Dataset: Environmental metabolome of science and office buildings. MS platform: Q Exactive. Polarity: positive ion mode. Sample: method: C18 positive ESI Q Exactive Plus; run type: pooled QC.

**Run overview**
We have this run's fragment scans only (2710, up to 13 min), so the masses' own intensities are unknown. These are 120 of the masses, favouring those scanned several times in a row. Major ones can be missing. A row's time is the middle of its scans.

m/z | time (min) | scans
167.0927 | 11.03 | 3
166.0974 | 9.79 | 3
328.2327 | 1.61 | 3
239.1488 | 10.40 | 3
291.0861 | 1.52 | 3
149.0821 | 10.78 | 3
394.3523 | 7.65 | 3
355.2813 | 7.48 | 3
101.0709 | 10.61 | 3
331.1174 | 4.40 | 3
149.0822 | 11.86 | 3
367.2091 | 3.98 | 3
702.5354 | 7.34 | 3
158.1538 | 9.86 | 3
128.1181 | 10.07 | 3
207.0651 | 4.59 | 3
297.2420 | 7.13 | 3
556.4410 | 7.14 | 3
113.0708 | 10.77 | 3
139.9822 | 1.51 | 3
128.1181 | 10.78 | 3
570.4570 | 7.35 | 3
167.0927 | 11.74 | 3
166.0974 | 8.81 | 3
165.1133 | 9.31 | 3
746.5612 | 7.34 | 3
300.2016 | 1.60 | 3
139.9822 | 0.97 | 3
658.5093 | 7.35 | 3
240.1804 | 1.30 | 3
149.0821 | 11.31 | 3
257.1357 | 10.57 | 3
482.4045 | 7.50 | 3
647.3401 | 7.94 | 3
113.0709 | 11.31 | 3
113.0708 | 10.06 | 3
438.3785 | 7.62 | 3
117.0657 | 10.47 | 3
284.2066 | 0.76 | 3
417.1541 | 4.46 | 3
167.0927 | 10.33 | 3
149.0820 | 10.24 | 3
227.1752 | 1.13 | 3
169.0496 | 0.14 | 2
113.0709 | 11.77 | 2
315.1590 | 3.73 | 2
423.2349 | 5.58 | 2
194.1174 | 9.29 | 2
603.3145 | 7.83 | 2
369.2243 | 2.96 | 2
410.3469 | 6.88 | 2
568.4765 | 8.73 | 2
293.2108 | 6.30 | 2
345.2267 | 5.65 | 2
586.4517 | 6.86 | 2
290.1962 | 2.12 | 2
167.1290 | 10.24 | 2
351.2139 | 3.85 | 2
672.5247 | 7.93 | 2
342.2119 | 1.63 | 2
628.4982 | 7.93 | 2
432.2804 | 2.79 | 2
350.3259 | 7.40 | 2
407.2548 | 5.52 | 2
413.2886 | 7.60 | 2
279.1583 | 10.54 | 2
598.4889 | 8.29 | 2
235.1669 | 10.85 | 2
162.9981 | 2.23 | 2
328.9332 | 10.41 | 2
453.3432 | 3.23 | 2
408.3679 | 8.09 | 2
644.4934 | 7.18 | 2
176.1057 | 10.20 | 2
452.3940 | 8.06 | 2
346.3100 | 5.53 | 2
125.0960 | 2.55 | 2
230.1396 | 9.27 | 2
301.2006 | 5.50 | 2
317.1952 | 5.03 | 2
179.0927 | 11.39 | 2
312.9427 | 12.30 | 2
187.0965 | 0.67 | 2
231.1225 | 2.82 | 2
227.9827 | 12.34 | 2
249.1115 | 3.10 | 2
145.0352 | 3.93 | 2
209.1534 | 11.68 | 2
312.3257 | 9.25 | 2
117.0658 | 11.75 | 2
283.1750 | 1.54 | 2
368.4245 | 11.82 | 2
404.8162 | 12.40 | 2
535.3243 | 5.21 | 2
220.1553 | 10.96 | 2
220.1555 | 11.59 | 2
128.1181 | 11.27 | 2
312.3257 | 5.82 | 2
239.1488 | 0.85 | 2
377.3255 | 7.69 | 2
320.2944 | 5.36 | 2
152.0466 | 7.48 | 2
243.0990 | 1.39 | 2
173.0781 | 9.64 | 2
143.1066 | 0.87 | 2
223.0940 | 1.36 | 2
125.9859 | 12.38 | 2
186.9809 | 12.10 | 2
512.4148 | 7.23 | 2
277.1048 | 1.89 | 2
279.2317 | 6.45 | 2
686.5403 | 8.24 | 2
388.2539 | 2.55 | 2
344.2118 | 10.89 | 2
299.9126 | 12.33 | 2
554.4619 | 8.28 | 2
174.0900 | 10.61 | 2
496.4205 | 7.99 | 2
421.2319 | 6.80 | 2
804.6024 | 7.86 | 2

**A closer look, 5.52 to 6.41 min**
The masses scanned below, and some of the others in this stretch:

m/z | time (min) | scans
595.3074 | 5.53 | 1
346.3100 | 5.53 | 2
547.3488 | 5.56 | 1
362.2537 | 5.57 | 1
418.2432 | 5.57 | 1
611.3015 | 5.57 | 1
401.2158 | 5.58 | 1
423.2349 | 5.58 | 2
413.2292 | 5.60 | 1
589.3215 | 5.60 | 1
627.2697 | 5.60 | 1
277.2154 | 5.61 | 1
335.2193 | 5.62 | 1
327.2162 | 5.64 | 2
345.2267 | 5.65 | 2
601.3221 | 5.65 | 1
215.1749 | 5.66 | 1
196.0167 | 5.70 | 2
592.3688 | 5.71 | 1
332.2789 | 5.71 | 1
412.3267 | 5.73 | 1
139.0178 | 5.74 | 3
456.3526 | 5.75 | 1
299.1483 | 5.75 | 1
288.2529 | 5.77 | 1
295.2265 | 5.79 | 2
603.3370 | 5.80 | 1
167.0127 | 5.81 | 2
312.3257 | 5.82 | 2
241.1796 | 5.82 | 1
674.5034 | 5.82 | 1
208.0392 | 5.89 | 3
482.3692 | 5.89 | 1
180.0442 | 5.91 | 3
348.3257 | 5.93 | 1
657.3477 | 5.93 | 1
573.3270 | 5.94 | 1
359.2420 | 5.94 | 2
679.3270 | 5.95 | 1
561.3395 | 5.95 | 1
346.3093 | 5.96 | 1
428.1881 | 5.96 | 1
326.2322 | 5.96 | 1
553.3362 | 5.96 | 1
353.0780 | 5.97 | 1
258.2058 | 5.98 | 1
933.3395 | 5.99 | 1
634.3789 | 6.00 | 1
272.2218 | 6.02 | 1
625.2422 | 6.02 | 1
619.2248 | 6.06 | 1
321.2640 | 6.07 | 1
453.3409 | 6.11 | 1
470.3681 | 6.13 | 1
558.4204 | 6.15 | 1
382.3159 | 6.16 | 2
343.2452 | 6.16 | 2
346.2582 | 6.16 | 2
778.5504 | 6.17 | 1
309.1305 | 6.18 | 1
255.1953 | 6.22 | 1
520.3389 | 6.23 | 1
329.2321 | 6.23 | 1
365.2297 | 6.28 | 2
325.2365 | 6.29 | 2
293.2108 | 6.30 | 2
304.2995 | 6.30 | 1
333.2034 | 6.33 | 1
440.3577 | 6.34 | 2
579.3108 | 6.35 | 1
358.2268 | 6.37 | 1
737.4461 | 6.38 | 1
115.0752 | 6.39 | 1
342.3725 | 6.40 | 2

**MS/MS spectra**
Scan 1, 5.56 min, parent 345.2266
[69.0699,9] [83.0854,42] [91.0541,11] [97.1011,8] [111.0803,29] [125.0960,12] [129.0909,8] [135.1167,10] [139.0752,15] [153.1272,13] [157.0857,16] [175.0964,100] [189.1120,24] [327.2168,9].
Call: Ion C18H33O6+, likely [M+H]+ of C18H32O6; structure open.
Peaks:
  327.2168 = C18H31O5+ (H2O lost)
  189.1120 = C9H17O4+ (C9H16O2 lost)
  175.0964 = C8H15O4+ (C10H18O2 lost)
  157.0857 = C8H13O3+ (C10H20O3 lost)
  153.1272 = C10H17O+ (C8H16O5 lost)
  139.0752 = C8H11O2+
  135.1167 = C10H15+
  129.0909 = C7H13O2+
  125.0960 = C8H13O+
  111.0803 = C7H11O+
  97.1011 = C7H13+
  91.0541 = C7H7+
  83.0854 = C6H11+
  69.0699 = C5H9+
Ranked candidates for C18H32O6 [M+H]+:
  O=C(O)CCCCCCCCCOC(=O)CCCCCCC(=O)O (in silico) (0.10)
  none of these (0.90)

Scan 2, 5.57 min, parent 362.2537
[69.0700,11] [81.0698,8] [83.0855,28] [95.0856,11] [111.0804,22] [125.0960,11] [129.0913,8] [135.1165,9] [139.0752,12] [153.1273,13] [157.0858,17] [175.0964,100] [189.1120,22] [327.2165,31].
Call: Ion C18H36NO6+, likely [M+NH4]+ of C18H32O6; structure open.
Peaks:
  327.2165 = C18H31O5+ (H2O + NH3 lost)
  189.1120 = C9H17O4+ (C9H19NO2 lost)
  175.0964 = C8H15O4+ (C10H21NO2 lost)
  157.0858 = C8H13O3+
  153.1273 = C10H17O+
  139.0752 = C8H11O2+
  135.1165 = C10H15+
  129.0913 = C7H13O2+
  125.0960 = C8H13O+
  111.0804 = C7H11O+
  95.0856 = C7H11+
  83.0855 = C6H11+
  81.0698 = C6H9+
  69.0700 = C5H9+

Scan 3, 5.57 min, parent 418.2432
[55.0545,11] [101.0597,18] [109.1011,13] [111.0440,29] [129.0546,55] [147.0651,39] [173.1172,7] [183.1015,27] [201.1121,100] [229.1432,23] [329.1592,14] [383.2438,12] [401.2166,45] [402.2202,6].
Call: Composition C20H36NO8+; not identified further.
Peaks:
  401.2166 = C20H33O8+ (NH3 lost)
  329.1592 = C16H25O7+ (C4H11NO lost)
  229.1432 = C12H21O4+ (C8H15NO4 lost)
  201.1121 = C10H17O4+
  183.1015 = C10H15O3+
  173.1172 = C9H17O3+
  147.0651 = C6H11O4+
  129.0546 = C6H9O3+
  111.0440 = C6H7O2+
  109.1011 = C8H13+
  101.0597 = C5H9O2+
  55.0545 = C4H7+

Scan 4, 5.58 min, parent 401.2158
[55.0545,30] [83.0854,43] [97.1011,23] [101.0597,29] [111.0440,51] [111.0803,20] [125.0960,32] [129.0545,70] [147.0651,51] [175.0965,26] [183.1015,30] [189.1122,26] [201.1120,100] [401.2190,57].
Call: Composition C20H33O8+; not identified further.
Peaks:
  401.2190 = precursor
  201.1120 = C10H17O4+
  189.1122 = C9H17O4+
  183.1015 = C10H15O3+
  175.0965 = C8H15O4+
  147.0651 = C6H11O4+
  129.0545 = C6H9O3+
  125.0960 = C8H13O+
  111.0803 = C7H11O+
  111.0440 = C6H7O2+
  101.0597 = C5H9O2+
  97.1011 = C7H13+
  83.0854 = C6H11+
  55.0545 = C4H7+

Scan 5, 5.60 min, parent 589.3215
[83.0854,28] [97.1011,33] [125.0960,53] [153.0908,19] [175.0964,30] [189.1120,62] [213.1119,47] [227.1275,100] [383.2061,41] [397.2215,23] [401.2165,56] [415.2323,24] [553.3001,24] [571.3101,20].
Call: Composition C29H49O12+; not identified further. Class: Glycerolipids.
Peaks:
  571.3101 = C29H47O11+ (H2O lost)
  553.3001 = C29H45O10+ (2 H2O lost)
  415.2323 = C21H35O8+ (C8H14O4 lost)
  401.2165 = C20H33O8+ (C9H16O4 lost)
  397.2215 = C21H33O7+ (C8H16O5 lost)
  383.2061 = C20H31O7+
  227.1275 = C12H19O4+
  213.1119 = C11H17O4+
  189.1120 = C9H17O4+
  175.0964 = C8H15O4+
  153.0908 = C9H13O2+
  125.0960 = C8H13O+
  97.1011 = C7H13+
  83.0854 = C6H11+

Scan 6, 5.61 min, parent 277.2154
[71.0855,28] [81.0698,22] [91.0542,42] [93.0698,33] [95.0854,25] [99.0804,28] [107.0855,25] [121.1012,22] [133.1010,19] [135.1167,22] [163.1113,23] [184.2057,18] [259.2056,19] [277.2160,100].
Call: Composition C18H29O2+; not identified further.
Peaks:
  277.2160 = precursor
  259.2056 = C18H27O+ (H2O lost)
  163.1113 = C11H15O+ (C7H14O lost)
  135.1167 = C10H15+ (C8H14O2 lost)
  133.1010 = C10H13+ (C8H16O2 lost)
  121.1012 = C9H13+ (C9H16O2 lost)
  107.0855 = C8H11+ (C10H18O2 lost)
  99.0804 = C6H11O+ (C12H18O lost)
  95.0854 = C7H11+ (C11H18O2 lost)
  93.0698 = C7H9+ (C11H20O2 lost)
  91.0542 = C7H7+ (C11H22O2 lost)
  81.0698 = C6H9+ (C12H20O2 lost)
  71.0855 = C5H11+

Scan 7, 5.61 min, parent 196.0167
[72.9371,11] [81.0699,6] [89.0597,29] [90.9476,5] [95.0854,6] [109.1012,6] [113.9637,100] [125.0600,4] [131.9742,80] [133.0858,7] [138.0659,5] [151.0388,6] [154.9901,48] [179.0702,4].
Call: Probably not a sample metabolite as such: iron adduct ion, FeC6H10N3O+.

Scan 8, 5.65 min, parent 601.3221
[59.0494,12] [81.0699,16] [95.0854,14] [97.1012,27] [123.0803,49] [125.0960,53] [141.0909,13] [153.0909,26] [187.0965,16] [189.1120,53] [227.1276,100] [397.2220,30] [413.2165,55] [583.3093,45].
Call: Ion C30H49O12+, likely [M+H]+ of C30H48O12; structure open.
Peaks:
  583.3093 = C30H47O11+ (H2O lost)
  413.2165 = C21H33O8+ (C9H16O4 lost)
  397.2220 = C21H33O7+
  227.1276 = C12H19O4+
  189.1120 = C9H17O4+
  187.0965 = C9H15O4+
  153.0909 = C9H13O2+
  141.0909 = C8H13O2+
  125.0960 = C8H13O+
  123.0803 = C8H11O+
  97.1012 = C7H13+
  95.0854 = C7H11+
  81.0699 = C6H9+
  59.0494 = C3H7O+

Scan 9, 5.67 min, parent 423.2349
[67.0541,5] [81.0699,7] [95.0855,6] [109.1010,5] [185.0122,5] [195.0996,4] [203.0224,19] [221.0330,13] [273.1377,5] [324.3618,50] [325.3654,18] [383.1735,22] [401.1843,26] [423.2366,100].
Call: Ion formula probably C21H36NaO7+. This scan alone may not settle the call.

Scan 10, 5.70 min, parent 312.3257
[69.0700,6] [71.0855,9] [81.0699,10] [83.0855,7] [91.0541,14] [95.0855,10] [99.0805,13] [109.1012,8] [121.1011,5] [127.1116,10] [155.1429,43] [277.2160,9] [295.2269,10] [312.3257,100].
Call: Ion formula probably C20H42NO+.
Peaks:
  312.3257 = precursor
  155.1429 = C10H19O+ (C10H23N lost)
  127.1116 = C8H15O+ (C12H27N lost)
  121.1011 = C9H13+
  109.1012 = C8H13+
  99.0805 = C6H11O+
  95.0855 = C7H11+
  83.0855 = C6H11+
  81.0699 = C6H9+
  71.0855 = C5H11+
  69.0700 = C5H9+

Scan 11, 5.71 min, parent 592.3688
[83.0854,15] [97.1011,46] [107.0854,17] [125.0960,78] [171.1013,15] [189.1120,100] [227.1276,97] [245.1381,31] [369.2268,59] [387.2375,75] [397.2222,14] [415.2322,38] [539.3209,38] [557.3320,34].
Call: Ion C29H54NO11+, likely [M+NH4]+ of C29H50O11; structure open.
Peaks:
  557.3320 = C29H49O10+ (H2O + NH3 lost)
  539.3209 = C29H47O9+ (2 H2O + NH3 lost)
  415.2322 = C21H35O8+ (C8H19NO3 lost)
  387.2375 = C20H35O7+
  369.2268 = C20H33O6+
  245.1381 = C12H21O5+
  227.1276 = C12H19O4+
  189.1120 = C9H17O4+
  171.1013 = C9H15O3+
  125.0960 = C8H13O+
  107.0854 = C8H11+
  97.1011 = C7H13+
  83.0854 = C6H11+

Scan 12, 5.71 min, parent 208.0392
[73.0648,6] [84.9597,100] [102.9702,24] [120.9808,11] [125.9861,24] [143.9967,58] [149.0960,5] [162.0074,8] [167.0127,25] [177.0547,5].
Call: Probably not a sample metabolite as such: calcium adduct ion, CaC7H10N3O2+.

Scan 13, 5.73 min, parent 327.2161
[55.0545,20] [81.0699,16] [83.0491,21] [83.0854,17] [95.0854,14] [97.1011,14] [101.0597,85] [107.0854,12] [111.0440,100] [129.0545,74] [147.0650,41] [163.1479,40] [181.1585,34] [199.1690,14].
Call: Comes out with scan 1, and the two masses fit one molecule, C18H32O6, as [M+H]+ there and [M+H-H2O]+ here. The ion is then C18H31O5+.
Peaks:
  181.1585 = C12H21O+ (C6H10O4 lost)
  163.1479 = C12H19+ (C6H12O5 lost)
  147.0650 = C6H11O4+ (C12H20O lost)
  129.0545 = C6H9O3+ (C12H22O2 lost)
  107.0854 = C8H11+
  101.0597 = C5H9O2+
  97.1011 = C7H13+
  95.0854 = C7H11+
  83.0854 = C6H11+
  83.0491 = C5H7O+
  81.0699 = C6H9+
  55.0545 = C4H7+

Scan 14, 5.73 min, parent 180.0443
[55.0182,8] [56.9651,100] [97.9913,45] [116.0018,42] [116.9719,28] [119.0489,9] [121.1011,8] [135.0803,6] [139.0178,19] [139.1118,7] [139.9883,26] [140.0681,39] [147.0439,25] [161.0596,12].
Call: Fragments with one fitting formula: 55.0182 C3H3O+.

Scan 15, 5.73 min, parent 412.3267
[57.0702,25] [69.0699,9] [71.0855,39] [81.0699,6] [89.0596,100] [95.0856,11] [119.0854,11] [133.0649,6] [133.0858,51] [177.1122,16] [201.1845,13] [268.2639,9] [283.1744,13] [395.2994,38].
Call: Ion C20H46NO7+, likely [M+NH4]+ of C20H42O7; structure open. Class: Organooxygen compounds.
Peaks:
  395.2994 = C20H43O7+ (NH3 lost)
  283.1744 = C12H27O7+ (C8H19N lost)
  268.2639 = C17H34NO+
  201.1845 = C12H25O2+
  177.1122 = C8H17O4+
  133.0858 = C6H13O3+
  133.0649 = C9H9O+
  119.0854 = C9H11+
  95.0856 = C7H11+
  89.0596 = C4H9O2+
  81.0699 = C6H9+
  71.0855 = C5H11+
  69.0699 = C5H9+
  57.0702 = C4H9+
Ranked candidates for C20H42O7 [M+NH4]+:
  CCCCCCCCOCCOCCOCCOCCOCCOCCO (0.38)
  CCCCC(CC)COCCOCCOCCOCCOCCOCCO (0.04)
  none of these (0.58)

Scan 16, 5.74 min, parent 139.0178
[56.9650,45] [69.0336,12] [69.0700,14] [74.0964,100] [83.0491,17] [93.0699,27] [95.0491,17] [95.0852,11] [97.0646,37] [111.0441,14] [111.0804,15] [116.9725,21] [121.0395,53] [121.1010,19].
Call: Not annotated.

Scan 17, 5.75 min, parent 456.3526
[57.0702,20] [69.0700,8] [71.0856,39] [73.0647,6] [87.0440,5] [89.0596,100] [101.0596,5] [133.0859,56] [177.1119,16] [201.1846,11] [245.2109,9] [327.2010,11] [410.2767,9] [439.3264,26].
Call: Ion C22H50NO8+, likely [M+NH4]+ of C22H46O8; structure open. Class: Organooxygen compounds.
Peaks:
  439.3264 = C22H47O8+ (NH3 lost)
  327.2010 = C14H31O8+ (C8H19N lost)
  245.2109 = C14H29O3+
  201.1846 = C12H25O2+
  177.1119 = C8H17O4+
  133.0859 = C6H13O3+
  101.0596 = C5H9O2+
  89.0596 = C4H9O2+
  87.0440 = C4H7O2+
  73.0647 = C4H9O+
  71.0856 = C5H11+
  69.0700 = C5H9+
  57.0702 = C4H9+
Ranked candidates for C22H46O8 [M+NH4]+:
  CCCCCCCCOCCOCCOCCOCCOCCOCCOCCO (0.47)
  CCCCC(CC)COCCOCCOCCOCCOCCOCCOCCO (0.09)
  none of these (0.44)

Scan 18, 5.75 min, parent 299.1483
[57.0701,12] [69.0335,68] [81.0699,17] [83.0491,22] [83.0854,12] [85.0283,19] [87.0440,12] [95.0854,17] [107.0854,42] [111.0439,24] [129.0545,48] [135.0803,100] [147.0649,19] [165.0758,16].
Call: Ion C15H23O6+, likely [M+H]+ of C15H22O6; structure open.
Peaks:
  165.0758 = C6H13O5+ (C9H10O lost)
  147.0649 = C6H11O4+ (C9H12O2 lost)
  135.0803 = C9H11O+ (C6H12O5 lost)
  129.0545 = C6H9O3+ (C9H14O3 lost)
  111.0439 = C6H7O2+ (C9H16O4 lost)
  107.0854 = C8H11+ (C7H12O6 lost)
  95.0854 = C7H11+
  87.0440 = C4H7O2+
  85.0283 = C4H5O2+
  83.0854 = C6H11+
  83.0491 = C5H7O+
  81.0699 = C6H9+
  69.0335 = C4H5O+
  57.0701 = C4H9+
Ranked candidates for C15H22O6 [M+H]+:
  Cc1ccc(C2OCC(O)C(C(O)C(O)CO)O2)cc1C (0.14)
  Cc1ccc(C2OC(CO)C(O)C(C(O)CO)O2)cc1C (0.11)
  Cc1ccc(C2OCC(O)C(C(O)C(O)CO)O2)c(C)c1 (0.05)
  none of these (0.70)

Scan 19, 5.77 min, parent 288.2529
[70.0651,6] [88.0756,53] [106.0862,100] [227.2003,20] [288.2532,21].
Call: Level 2: Lauryl diethanolamide | C16H33NO3 | [M+H]+ | C(=O)(CCCCCCCCCCC)N(CCO)CCO Chain isomers are possible.
Peaks:
  288.2532 = precursor
  227.2003 = C14H27O2+ (C2H7NO lost)
  106.0862 = C4H12NO2+ (C12H22O lost)
  88.0756 = C4H10NO+
  70.0651 = C4H8N+

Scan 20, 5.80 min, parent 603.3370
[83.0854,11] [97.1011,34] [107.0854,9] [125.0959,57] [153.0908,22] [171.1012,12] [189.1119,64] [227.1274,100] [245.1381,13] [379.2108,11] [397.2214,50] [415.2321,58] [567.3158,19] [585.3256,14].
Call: Composition C30H51O12+; not identified further.
Peaks:
  585.3256 = C30H49O11+ (H2O lost)
  567.3158 = C30H47O10+ (2 H2O lost)
  415.2321 = C21H35O8+ (C9H16O4 lost)
  397.2214 = C21H33O7+
  379.2108 = C21H31O6+
  245.1381 = C12H21O5+
  227.1274 = C12H19O4+
  189.1119 = C9H17O4+
  171.1012 = C9H15O3+
  153.0908 = C9H13O2+
  125.0959 = C8H13O+
  107.0854 = C8H11+
  97.1011 = C7H13+
  83.0854 = C6H11+

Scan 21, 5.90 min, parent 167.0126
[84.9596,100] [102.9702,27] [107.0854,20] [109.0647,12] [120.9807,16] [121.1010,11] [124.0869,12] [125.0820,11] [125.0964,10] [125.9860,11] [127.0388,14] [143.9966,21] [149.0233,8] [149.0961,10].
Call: Probably not a sample metabolite as such: calcium adduct ion, CaC5H7N2O2+.

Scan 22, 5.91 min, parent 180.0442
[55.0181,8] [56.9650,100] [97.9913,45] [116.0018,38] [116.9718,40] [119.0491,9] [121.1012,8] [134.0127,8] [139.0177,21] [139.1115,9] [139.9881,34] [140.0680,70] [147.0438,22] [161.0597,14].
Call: Fragments with one fitting formula: 55.0181 C3H3O+.

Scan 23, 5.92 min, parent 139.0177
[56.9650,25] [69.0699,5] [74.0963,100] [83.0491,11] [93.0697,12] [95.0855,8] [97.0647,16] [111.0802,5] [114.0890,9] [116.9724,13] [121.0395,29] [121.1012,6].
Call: Unassigned.

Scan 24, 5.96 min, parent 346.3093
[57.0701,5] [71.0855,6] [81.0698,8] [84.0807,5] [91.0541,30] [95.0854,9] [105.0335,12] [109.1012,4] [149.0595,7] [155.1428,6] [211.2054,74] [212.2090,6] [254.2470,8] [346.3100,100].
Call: Ion C23H40NO+, likely [M]+ of C23H40NO; structure open.
Peaks:
  346.3100 = precursor
  254.2470 = C16H32NO+ (C7H8 lost)
  211.2054 = C14H27O+ (C9H13N lost)
  155.1428 = C10H19O+ (C13H21N lost)
  109.1012 = C8H13+
  105.0335 = C7H5O+
  95.0854 = C7H11+
  91.0541 = C7H7+
  84.0807 = C5H10N+
  81.0698 = C6H9+
  71.0855 = C5H11+
  57.0701 = C4H9+
Ranked candidates for C23H40NO [M]+:
  CCCCCCCCCC(=O)CCCC[N+](C)(C)Cc1ccccc1 (in silico) (0.19)
  none of these (0.81)

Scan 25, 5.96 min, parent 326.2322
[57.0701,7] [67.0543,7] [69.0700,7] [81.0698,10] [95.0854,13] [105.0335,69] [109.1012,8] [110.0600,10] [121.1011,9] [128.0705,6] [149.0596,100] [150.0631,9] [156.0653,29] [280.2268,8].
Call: Tentatively the lipid FA 16:2;O amide of glycine (C18H31NO4, [M+H]+).
Peaks:
  280.2268 = C17H30NO2+ (CH2O2 lost)
  156.0653 = C7H10NO3+ (C11H22O lost)
  149.0596 = C9H9O2+
  128.0705 = C6H10NO2+ (C12H22O2 lost)
  121.1011 = C9H13+
  110.0600 = C6H8NO+
  109.1012 = C8H13+
  105.0335 = C7H5O+
  95.0854 = C7H11+
  81.0698 = C6H9+
  69.0700 = C5H9+
  67.0543 = C5H7+
  57.0701 = C4H9+

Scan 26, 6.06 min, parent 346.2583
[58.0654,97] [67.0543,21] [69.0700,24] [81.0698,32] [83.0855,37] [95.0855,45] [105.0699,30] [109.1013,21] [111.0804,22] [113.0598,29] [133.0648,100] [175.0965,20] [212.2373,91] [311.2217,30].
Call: Ion formula probably C18H36NO5+. This scan alone may not settle the call.
Peaks:
  311.2217 = C18H31O4+ (H2O + NH3 lost)
  212.2373 = C14H30N+ (C4H6O5 lost)
  175.0965 = C8H15O4+ (C10H21NO lost)
  133.0648 = C9H9O+
  113.0598 = C6H9O2+
  111.0804 = C7H11O+
  109.1013 = C8H13+
  105.0699 = C8H9+
  95.0855 = C7H11+
  83.0855 = C6H11+
  81.0698 = C6H9+
  69.0700 = C5H9+
  67.0543 = C5H7+
  58.0654 = C3H8N+

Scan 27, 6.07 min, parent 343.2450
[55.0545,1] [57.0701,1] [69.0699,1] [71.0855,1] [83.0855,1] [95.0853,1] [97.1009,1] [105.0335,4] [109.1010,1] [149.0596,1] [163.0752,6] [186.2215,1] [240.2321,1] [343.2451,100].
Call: Composition C17H36NaO5+; not identified further. This ion alone may not settle the call.

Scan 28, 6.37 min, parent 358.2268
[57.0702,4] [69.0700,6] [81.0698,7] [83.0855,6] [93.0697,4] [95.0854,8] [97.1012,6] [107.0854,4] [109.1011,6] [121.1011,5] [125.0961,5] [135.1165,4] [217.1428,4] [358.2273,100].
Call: Fragments with one fitting formula: 135.1165 C10H15+, 125.0961 C8H13O+, 121.1011 C9H13+, 109.1011 C8H13+, 107.0854 C8H11+, 97.1012 C7H13+, 95.0854 C7H11+, 93.0697 C7H9+, 83.0855 C6H11+, 81.0698 C6H9+, 69.0700 C5H9+, 57.0702 C4H9+.

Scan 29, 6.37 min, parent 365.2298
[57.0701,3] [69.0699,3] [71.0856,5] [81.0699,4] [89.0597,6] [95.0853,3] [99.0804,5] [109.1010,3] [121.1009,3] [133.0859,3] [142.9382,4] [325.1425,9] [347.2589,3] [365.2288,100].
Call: Ion C19H34NaO5+, likely [M+Na]+ of C19H34O5; structure open.
Peaks:
  365.2288 = precursor
  121.1009 = C9H13+
  109.1010 = C8H13+
  99.0804 = C6H11O+
  95.0853 = C7H11+
  81.0699 = C6H9+
  71.0856 = C5H11+
  69.0699 = C5H9+
  57.0701 = C4H9+

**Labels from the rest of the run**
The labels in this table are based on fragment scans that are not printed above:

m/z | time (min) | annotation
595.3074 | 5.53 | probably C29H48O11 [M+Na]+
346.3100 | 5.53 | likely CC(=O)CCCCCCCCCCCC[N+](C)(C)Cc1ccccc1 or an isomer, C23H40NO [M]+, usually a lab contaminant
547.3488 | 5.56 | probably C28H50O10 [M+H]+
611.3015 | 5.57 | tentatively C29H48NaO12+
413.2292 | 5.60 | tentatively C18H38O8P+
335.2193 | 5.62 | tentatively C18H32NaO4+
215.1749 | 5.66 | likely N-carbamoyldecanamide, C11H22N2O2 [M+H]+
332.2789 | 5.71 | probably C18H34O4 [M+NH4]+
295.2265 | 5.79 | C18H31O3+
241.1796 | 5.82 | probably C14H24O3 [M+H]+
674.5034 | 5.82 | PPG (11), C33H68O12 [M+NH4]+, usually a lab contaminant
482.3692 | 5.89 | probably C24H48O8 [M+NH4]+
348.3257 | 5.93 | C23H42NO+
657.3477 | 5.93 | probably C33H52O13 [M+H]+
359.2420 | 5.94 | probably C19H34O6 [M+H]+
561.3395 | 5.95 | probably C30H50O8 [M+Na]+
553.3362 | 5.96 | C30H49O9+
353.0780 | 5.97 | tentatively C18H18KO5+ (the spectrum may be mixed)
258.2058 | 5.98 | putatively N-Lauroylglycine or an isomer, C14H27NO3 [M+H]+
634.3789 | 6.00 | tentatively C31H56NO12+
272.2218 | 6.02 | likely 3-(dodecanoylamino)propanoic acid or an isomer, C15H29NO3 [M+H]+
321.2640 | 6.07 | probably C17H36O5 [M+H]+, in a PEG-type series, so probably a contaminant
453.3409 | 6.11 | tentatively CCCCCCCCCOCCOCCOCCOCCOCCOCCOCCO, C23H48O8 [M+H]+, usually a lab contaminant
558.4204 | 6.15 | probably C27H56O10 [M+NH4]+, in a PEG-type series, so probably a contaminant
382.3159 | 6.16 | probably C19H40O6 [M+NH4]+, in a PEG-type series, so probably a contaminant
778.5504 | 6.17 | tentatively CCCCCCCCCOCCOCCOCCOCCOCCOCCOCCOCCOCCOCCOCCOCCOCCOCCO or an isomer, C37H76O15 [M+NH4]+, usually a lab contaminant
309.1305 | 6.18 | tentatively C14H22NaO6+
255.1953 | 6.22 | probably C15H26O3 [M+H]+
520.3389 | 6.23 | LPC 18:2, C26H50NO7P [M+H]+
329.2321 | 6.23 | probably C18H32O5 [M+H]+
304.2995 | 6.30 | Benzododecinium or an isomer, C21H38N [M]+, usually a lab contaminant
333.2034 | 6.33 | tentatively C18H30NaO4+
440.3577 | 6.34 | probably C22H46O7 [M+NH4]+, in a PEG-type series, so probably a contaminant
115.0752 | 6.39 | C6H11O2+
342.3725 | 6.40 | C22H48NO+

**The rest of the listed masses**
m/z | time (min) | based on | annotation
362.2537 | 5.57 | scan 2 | probably C18H32O6 [M+NH4]+
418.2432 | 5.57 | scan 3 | C20H36NO8+
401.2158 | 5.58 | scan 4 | C20H33O8+
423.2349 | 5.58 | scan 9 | tentatively C21H36NaO7+
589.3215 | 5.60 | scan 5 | C29H49O12+
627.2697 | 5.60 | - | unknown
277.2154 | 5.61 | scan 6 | C18H29O2+
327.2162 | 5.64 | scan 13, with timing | probably [M+H-H2O]+ of the molecule that gives 345.2267 (C18H32O6)
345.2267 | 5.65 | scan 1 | probably C18H32O6 [M+H]+
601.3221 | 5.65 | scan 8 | probably C30H48O12 [M+H]+
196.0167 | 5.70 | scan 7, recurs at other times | probably an iron adduct ion (perhaps background, or a peak's tail)
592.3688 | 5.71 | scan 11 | probably C29H50O11 [M+NH4]+
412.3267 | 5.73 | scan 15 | probably C20H42O7 [M+NH4]+
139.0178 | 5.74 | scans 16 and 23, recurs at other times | unknown (perhaps background, or a peak's tail)
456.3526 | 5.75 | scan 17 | probably C22H46O8 [M+NH4]+
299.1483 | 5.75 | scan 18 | probably C15H22O6 [M+H]+
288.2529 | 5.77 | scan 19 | putatively Lauryl diethanolamide or an isomer, C16H33NO3 [M+H]+, usually a lab contaminant
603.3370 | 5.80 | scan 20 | C30H51O12+
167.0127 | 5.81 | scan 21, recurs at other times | probably a calcium adduct ion (perhaps background, or a peak's tail)
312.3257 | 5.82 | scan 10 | tentatively C20H42NO+
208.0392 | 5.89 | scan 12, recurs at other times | probably a calcium adduct ion (perhaps background, or a peak's tail)
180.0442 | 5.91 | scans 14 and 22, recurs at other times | unknown (perhaps background, or a peak's tail)
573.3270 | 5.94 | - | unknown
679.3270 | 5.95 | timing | probably [M+Na]+ of the molecule that gives 657.3477 (C33H52O13)
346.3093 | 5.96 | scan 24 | probably C23H40NO [M]+
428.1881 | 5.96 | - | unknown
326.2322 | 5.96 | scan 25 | tentatively FA 16:2;O amide of glycine, C18H31NO4 [M+H]+
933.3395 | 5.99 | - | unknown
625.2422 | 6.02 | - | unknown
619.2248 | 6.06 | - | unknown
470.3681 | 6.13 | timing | probably [M+NH4]+ of the molecule that gives 453.3409 (tentatively CCCCCCCCCOCCOCCOCCOCCOCCOCCOCCO), usually a lab contaminant
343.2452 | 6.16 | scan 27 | probably C17H36NaO5+
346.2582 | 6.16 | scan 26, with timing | probably [M+NH4]+ of the molecule that gives 329.2321 (C18H32O5)
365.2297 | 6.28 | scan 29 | probably C19H34O5 [M+Na]+
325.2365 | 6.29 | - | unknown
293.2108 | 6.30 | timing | probably [M+H-2H2O]+ of the molecule that gives 329.2321 (C18H32O5)
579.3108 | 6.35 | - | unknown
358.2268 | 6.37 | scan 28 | unknown
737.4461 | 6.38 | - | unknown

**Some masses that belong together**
- At 5.65 min, 2 masses probably come from one molecule, C18H32O6: 345.2267 [M+H]+ and 327.2162 [M+H-H2O]+.
- At 5.93 min, 2 masses probably come from one molecule, C33H52O13: 657.3477 [M+H]+ and 679.3270 [M+Na]+.
- At 6.11 min, 2 masses probably come from one molecule, tentatively CCCCCCCCCOCCOCCOCCOCCOCCOCCOCCO (C23H48O8), usually a lab contaminant: 453.3409 [M+H]+ and 470.3681 [M+NH4]+.
- At 6.23 min, 3 masses probably come from one molecule, C18H32O5: 329.2321 [M+H]+, 346.2582 [M+NH4]+ and 293.2108 [M+H-2H2O]+.